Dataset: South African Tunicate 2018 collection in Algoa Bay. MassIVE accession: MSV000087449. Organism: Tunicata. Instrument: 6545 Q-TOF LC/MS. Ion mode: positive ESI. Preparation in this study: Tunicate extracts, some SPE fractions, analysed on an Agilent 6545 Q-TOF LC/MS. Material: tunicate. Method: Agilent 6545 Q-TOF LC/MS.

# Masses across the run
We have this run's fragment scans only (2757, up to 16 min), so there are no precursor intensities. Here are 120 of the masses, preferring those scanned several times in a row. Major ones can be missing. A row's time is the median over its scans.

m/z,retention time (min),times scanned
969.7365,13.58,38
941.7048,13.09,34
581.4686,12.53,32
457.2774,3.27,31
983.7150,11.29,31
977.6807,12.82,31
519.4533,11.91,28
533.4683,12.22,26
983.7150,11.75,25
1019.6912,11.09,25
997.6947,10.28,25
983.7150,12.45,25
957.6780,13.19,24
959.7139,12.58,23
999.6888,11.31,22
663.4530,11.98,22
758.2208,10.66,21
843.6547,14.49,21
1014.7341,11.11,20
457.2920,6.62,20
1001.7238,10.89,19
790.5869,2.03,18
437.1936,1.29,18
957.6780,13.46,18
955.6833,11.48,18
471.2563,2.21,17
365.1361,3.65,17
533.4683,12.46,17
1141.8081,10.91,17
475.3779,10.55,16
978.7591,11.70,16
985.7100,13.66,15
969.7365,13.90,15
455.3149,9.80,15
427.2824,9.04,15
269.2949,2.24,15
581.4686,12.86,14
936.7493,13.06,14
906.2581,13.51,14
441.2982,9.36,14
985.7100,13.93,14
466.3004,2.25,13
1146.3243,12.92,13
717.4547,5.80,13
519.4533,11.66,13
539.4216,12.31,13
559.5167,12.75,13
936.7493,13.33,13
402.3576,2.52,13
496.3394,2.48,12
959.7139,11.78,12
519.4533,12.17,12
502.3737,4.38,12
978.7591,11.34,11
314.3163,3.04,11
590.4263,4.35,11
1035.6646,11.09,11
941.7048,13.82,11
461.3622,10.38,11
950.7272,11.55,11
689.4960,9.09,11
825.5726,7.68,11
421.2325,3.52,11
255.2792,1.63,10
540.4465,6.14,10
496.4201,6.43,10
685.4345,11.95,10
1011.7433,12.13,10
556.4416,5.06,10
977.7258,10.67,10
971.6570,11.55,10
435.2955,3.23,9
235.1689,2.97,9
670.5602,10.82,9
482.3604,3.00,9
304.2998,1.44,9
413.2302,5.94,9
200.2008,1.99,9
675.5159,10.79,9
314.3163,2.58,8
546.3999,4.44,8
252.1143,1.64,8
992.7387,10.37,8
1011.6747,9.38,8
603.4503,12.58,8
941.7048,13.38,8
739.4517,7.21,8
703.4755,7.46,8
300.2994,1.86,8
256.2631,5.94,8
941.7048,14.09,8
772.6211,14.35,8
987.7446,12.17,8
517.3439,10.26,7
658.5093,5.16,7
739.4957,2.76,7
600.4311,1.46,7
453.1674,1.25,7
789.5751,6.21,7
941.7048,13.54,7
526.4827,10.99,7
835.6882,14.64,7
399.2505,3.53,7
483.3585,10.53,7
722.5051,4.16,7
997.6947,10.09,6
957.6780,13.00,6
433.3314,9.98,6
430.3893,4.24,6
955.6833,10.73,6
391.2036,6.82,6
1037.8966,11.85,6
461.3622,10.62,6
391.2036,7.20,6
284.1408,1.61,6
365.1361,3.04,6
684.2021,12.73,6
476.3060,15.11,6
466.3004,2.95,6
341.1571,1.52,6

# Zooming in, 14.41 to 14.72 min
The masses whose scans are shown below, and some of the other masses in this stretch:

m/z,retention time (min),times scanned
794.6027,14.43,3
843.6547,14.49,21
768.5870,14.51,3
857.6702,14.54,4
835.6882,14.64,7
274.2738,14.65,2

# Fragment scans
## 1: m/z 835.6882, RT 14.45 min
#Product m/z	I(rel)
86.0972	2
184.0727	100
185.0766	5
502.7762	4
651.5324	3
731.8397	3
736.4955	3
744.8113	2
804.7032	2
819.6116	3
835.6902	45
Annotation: Composition C46H96N2O8P+; not identified further. A better scan would help confirm this.

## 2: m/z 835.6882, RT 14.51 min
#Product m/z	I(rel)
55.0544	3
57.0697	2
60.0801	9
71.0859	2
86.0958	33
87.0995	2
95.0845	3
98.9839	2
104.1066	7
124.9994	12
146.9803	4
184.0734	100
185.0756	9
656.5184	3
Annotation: Composition C46H96N2O8P+; not identified further. Class: Glycerophospholipids.
Annotated peaks:
  m/z 60.0801 C3H10N+
  m/z 86.0958 C5H12N+
  m/z 104.1066 C5H14NO+
  m/z 124.9994 C2H6O4P+

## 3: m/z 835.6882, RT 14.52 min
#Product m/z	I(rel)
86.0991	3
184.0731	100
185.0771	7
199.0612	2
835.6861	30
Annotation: Composition C46H96N2O8P+; not identified further.

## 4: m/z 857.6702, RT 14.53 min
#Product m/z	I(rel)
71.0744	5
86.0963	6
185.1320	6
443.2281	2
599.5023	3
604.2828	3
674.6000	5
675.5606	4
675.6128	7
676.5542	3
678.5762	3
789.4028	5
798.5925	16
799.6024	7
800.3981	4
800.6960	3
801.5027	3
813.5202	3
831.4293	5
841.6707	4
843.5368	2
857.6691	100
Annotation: Composition C46H95N2NaO8P+; not identified further. Another ion of the same compound would help confirm this.

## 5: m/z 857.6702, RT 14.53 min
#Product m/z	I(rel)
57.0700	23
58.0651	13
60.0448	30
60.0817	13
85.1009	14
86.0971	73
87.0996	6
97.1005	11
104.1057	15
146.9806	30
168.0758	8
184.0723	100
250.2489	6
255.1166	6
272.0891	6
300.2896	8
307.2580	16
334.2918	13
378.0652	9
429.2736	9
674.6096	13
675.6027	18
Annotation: Composition C46H95N2NaO8P+; not identified further. Another ion of the same compound would help confirm this.
Annotated peaks:
  m/z 57.0700 C4H9+
  m/z 58.0651 C3H8N+
  m/z 60.0448 C2H6NO+
  m/z 60.0817 C3H10N+
  m/z 85.1009 C6H13+
  m/z 86.0971 C5H12N+
  m/z 97.1005 C7H13+
  m/z 300.2896 C18H38NO2+
  m/z 307.2580 C15H35N2O4+
  m/z 674.6096 C43H80NO4+

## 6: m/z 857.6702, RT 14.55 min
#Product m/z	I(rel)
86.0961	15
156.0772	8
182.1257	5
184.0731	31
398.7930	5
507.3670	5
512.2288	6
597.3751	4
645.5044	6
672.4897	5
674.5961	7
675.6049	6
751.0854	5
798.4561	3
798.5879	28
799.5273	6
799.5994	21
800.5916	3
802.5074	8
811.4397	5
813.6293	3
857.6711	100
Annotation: Composition C46H95N2NaO8P+; not identified further. Another ion of the same compound would help confirm this.

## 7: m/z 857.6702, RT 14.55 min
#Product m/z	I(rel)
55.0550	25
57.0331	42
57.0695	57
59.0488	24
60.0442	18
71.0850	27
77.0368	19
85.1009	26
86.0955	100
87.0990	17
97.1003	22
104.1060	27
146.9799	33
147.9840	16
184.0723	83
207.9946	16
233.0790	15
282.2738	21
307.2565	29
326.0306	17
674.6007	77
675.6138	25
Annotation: Tentative composition C46H95N2NaO8P+. Another ion of the same compound would help confirm this.
Annotated peaks:
  m/z 55.0550 C4H7+
  m/z 57.0331 C3H5O+
  m/z 57.0695 C4H9+
  m/z 59.0488 C3H7O+
  m/z 60.0442 C2H6NO+
  m/z 71.0850 C5H11+
  m/z 85.1009 C6H13+
  m/z 86.0955 C5H12N+
  m/z 97.1003 C7H13+
  m/z 104.1060 C5H14NO+

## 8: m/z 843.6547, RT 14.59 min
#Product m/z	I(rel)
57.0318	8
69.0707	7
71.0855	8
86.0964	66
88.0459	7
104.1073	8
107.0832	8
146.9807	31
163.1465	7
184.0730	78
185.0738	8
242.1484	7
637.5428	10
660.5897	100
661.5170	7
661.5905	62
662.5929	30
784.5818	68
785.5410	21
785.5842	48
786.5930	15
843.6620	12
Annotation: Ion C45H93N2NaO8P+, likely [M+Na]+ of C45H93N2O8P; structure open.
Annotated peaks:
  m/z 69.0707 C5H9+
  m/z 71.0855 C5H11+
  m/z 86.0964 C5H12N+
  m/z 104.1073 C5H14NO+
  m/z 784.5818 C42H84NNaO8P+ loss of C3H9N
  m/z 843.6620 C45H93N2NaO8P+ (precursor)

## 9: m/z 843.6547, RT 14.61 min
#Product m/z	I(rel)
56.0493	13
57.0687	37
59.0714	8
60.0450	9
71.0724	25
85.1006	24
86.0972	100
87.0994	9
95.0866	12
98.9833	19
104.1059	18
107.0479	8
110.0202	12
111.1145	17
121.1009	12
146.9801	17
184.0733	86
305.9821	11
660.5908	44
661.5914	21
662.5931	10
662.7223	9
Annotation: Ion C45H93N2NaO8P+, likely [M+Na]+ of C45H93N2O8P; structure open. A better scan would help confirm this.
Annotated peaks:
  m/z 56.0493 C3H6N+
  m/z 60.0450 C2H6NO+
  m/z 85.1006 C6H13+
  m/z 86.0972 C5H12N+
  m/z 121.1009 C9H13+

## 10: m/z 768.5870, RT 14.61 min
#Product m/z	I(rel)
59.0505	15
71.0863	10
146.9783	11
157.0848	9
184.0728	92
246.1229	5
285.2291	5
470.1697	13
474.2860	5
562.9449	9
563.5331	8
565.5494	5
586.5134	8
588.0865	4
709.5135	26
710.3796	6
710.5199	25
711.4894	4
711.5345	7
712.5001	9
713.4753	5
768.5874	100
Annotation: Composition C44H83NO7P+; not identified further. Class: Glycerophospholipids. A better scan would help confirm this.
Annotated peaks:
  m/z 71.0863 C5H11+
  m/z 709.5135 C41H74O7P+ loss of C3H9N
  m/z 768.5874 C44H83NO7P+ (precursor)

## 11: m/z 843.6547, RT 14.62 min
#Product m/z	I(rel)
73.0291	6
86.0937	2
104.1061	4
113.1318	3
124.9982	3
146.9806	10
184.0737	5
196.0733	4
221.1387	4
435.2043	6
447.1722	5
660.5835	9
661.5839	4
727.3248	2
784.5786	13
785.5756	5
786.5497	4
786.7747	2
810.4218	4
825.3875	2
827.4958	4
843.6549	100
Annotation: Ion C45H93N2NaO8P+, likely [M+Na]+ of C45H93N2O8P; structure open. A better scan would help confirm this.
Annotated peaks:
  m/z 73.0291 C3H5O2+
  m/z 104.1061 C5H14NO+
  m/z 113.1318 C8H17+
  m/z 124.9982 C4HN2O3+
  m/z 784.5786 C42H84NNaO8P+ loss of C3H9N
  m/z 785.5756 C41H83N2NaO8P+ loss of C4H10
  m/z 843.6549 C45H93N2NaO8P+ (precursor)

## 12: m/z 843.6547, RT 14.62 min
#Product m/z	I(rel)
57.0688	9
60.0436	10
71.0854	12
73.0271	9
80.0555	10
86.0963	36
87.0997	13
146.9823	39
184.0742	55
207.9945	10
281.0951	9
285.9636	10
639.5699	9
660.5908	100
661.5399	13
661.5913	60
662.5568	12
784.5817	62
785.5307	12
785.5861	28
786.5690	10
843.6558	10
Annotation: Ion C45H93N2NaO8P+, likely [M+Na]+ of C45H93N2O8P; structure open.
Annotated peaks:
  m/z 60.0436 C2H6NO+
  m/z 71.0854 C5H11+
  m/z 86.0963 C5H12N+
  m/z 146.9823 C2H5NaO4P+
  m/z 784.5817 C42H84NNaO8P+ loss of C3H9N
  m/z 843.6558 C45H93N2NaO8P+ (precursor)

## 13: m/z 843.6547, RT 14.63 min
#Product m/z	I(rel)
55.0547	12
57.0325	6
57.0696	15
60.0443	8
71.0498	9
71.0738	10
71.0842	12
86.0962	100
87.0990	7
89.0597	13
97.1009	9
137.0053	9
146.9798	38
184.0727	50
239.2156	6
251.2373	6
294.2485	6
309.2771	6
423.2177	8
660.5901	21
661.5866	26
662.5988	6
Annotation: Ion C45H93N2NaO8P+, likely [M+Na]+ of C45H93N2O8P; structure open.
Annotated peaks:
  m/z 55.0547 C4H7+
  m/z 57.0325 C3H5O+
  m/z 57.0696 C4H9+
  m/z 60.0443 C2H6NO+
  m/z 71.0498 C4H7O+
  m/z 86.0962 C5H12N+
  m/z 97.1009 C7H13+
  m/z 251.2373 C17H31O+

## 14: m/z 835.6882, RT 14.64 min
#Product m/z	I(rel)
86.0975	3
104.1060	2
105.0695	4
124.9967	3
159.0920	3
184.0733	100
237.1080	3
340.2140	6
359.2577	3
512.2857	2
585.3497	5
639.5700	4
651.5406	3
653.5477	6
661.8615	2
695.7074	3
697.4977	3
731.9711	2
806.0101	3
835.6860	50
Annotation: Tentative composition C46H96N2O8P+.
Annotated peaks:
  m/z 105.0695 C8H9+
  m/z 653.5477 C36H78O7P+
  m/z 835.6860 C46H96N2O8P+ (precursor)

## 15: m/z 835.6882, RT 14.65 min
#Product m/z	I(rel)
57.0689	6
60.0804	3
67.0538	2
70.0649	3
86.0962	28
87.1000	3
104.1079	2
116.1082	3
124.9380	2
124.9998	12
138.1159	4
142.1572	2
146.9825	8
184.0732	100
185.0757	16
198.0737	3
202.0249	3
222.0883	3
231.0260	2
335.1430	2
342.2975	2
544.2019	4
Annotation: Composition C46H96N2O8P+; not identified further. Class: Glycerophospholipids.
Annotated peaks:
  m/z 57.0689 C4H9+
  m/z 86.0962 C5H12N+
  m/z 124.9998 C2H6O4P+

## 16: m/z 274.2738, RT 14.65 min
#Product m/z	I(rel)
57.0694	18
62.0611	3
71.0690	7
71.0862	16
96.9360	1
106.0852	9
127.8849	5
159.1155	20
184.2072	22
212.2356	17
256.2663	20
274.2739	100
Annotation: Composition C16H36NO2+; not identified further.

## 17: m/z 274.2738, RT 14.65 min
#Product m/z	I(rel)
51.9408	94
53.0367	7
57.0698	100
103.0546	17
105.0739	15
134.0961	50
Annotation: Composition C16H36NO2+; not identified further.

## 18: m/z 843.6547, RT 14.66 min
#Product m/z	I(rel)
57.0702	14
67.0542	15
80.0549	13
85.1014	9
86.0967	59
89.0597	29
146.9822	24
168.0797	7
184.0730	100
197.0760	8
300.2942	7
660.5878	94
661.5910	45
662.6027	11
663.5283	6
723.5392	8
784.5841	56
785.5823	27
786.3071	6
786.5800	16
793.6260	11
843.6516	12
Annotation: Tentative composition C45H93N2NaO8P+.
Annotated peaks:
  m/z 57.0702 C4H9+
  m/z 67.0542 C5H7+
  m/z 85.1014 C6H13+
  m/z 86.0967 C5H12N+
  m/z 146.9822 C2H5NaO4P+
  m/z 168.0797 C12H10N+
  m/z 660.5878 C40H79NNaO4+
  m/z 784.5841 C42H84NNaO8P+ loss of C3H9N
  m/z 843.6516 C45H93N2NaO8P+ (precursor)

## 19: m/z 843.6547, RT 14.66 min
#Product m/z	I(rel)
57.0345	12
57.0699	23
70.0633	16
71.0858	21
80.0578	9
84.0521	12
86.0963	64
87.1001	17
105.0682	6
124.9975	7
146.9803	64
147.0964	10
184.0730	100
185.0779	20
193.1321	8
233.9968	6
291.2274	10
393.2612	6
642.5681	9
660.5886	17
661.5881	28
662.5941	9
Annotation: Tentative composition C45H93N2NaO8P+. A better scan would help confirm this.
Annotated peaks:
  m/z 57.0699 C4H9+
  m/z 71.0858 C5H11+
  m/z 86.0963 C5H12N+
  m/z 124.9975 C4HN2O3+
  m/z 193.1321 C9H18N2NaO+
  m/z 291.2274 C14H31N2O4+

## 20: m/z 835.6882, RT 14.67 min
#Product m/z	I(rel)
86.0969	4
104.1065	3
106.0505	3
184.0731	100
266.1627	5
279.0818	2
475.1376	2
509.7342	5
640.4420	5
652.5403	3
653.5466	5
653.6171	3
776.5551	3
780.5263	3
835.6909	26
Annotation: Tentative composition C46H96N2O8P+.
Annotated peaks:
  m/z 653.5466 C36H78O7P+
  m/z 835.6909 C46H96N2O8P+ (precursor)

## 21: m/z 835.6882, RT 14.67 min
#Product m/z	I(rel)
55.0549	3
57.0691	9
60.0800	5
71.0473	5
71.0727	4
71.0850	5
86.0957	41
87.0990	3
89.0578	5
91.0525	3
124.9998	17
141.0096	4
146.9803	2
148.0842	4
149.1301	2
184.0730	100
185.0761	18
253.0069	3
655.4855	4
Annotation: Composition C46H96N2O8P+; not identified further.
Annotated peaks:
  m/z 57.0691 C4H9+
  m/z 60.0800 C3H10N+
  m/z 71.0850 C5H11+
  m/z 86.0957 C5H12N+
  m/z 124.9998 C2H6O4P+

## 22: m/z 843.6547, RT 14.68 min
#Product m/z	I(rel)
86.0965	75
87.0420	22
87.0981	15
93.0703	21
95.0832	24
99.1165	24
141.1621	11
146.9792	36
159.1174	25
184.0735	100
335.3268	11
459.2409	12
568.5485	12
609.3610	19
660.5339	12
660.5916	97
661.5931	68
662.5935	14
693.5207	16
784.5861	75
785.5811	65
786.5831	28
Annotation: Tentative composition C45H93N2NaO8P+.
Annotated peaks:
  m/z 86.0965 C5H12N+
  m/z 93.0703 C7H9+
  m/z 99.1165 C7H15+
  m/z 159.1174 C12H15+
  m/z 335.3268 C21H44NaO+
  m/z 660.5339 C37H75NO6P+
  m/z 693.5207 C36H74N2O8P+
  m/z 784.5861 C42H84NNaO8P+ loss of C3H9N
  m/z 785.5811 C41H83N2NaO8P+ loss of C4H10

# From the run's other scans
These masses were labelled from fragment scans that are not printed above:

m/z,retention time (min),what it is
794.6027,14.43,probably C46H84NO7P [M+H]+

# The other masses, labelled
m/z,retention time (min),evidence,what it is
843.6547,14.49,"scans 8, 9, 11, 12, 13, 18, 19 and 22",probably C45H93N2O8P [M+Na]+
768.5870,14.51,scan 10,probably C44H83NO7P+
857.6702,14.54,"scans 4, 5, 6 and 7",probably C46H95N2NaO8P+
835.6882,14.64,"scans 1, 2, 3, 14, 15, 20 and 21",probably C46H96N2O8P+
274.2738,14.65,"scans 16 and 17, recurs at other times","probably C16H36NO2+ (perhaps background, or a peak's tail)"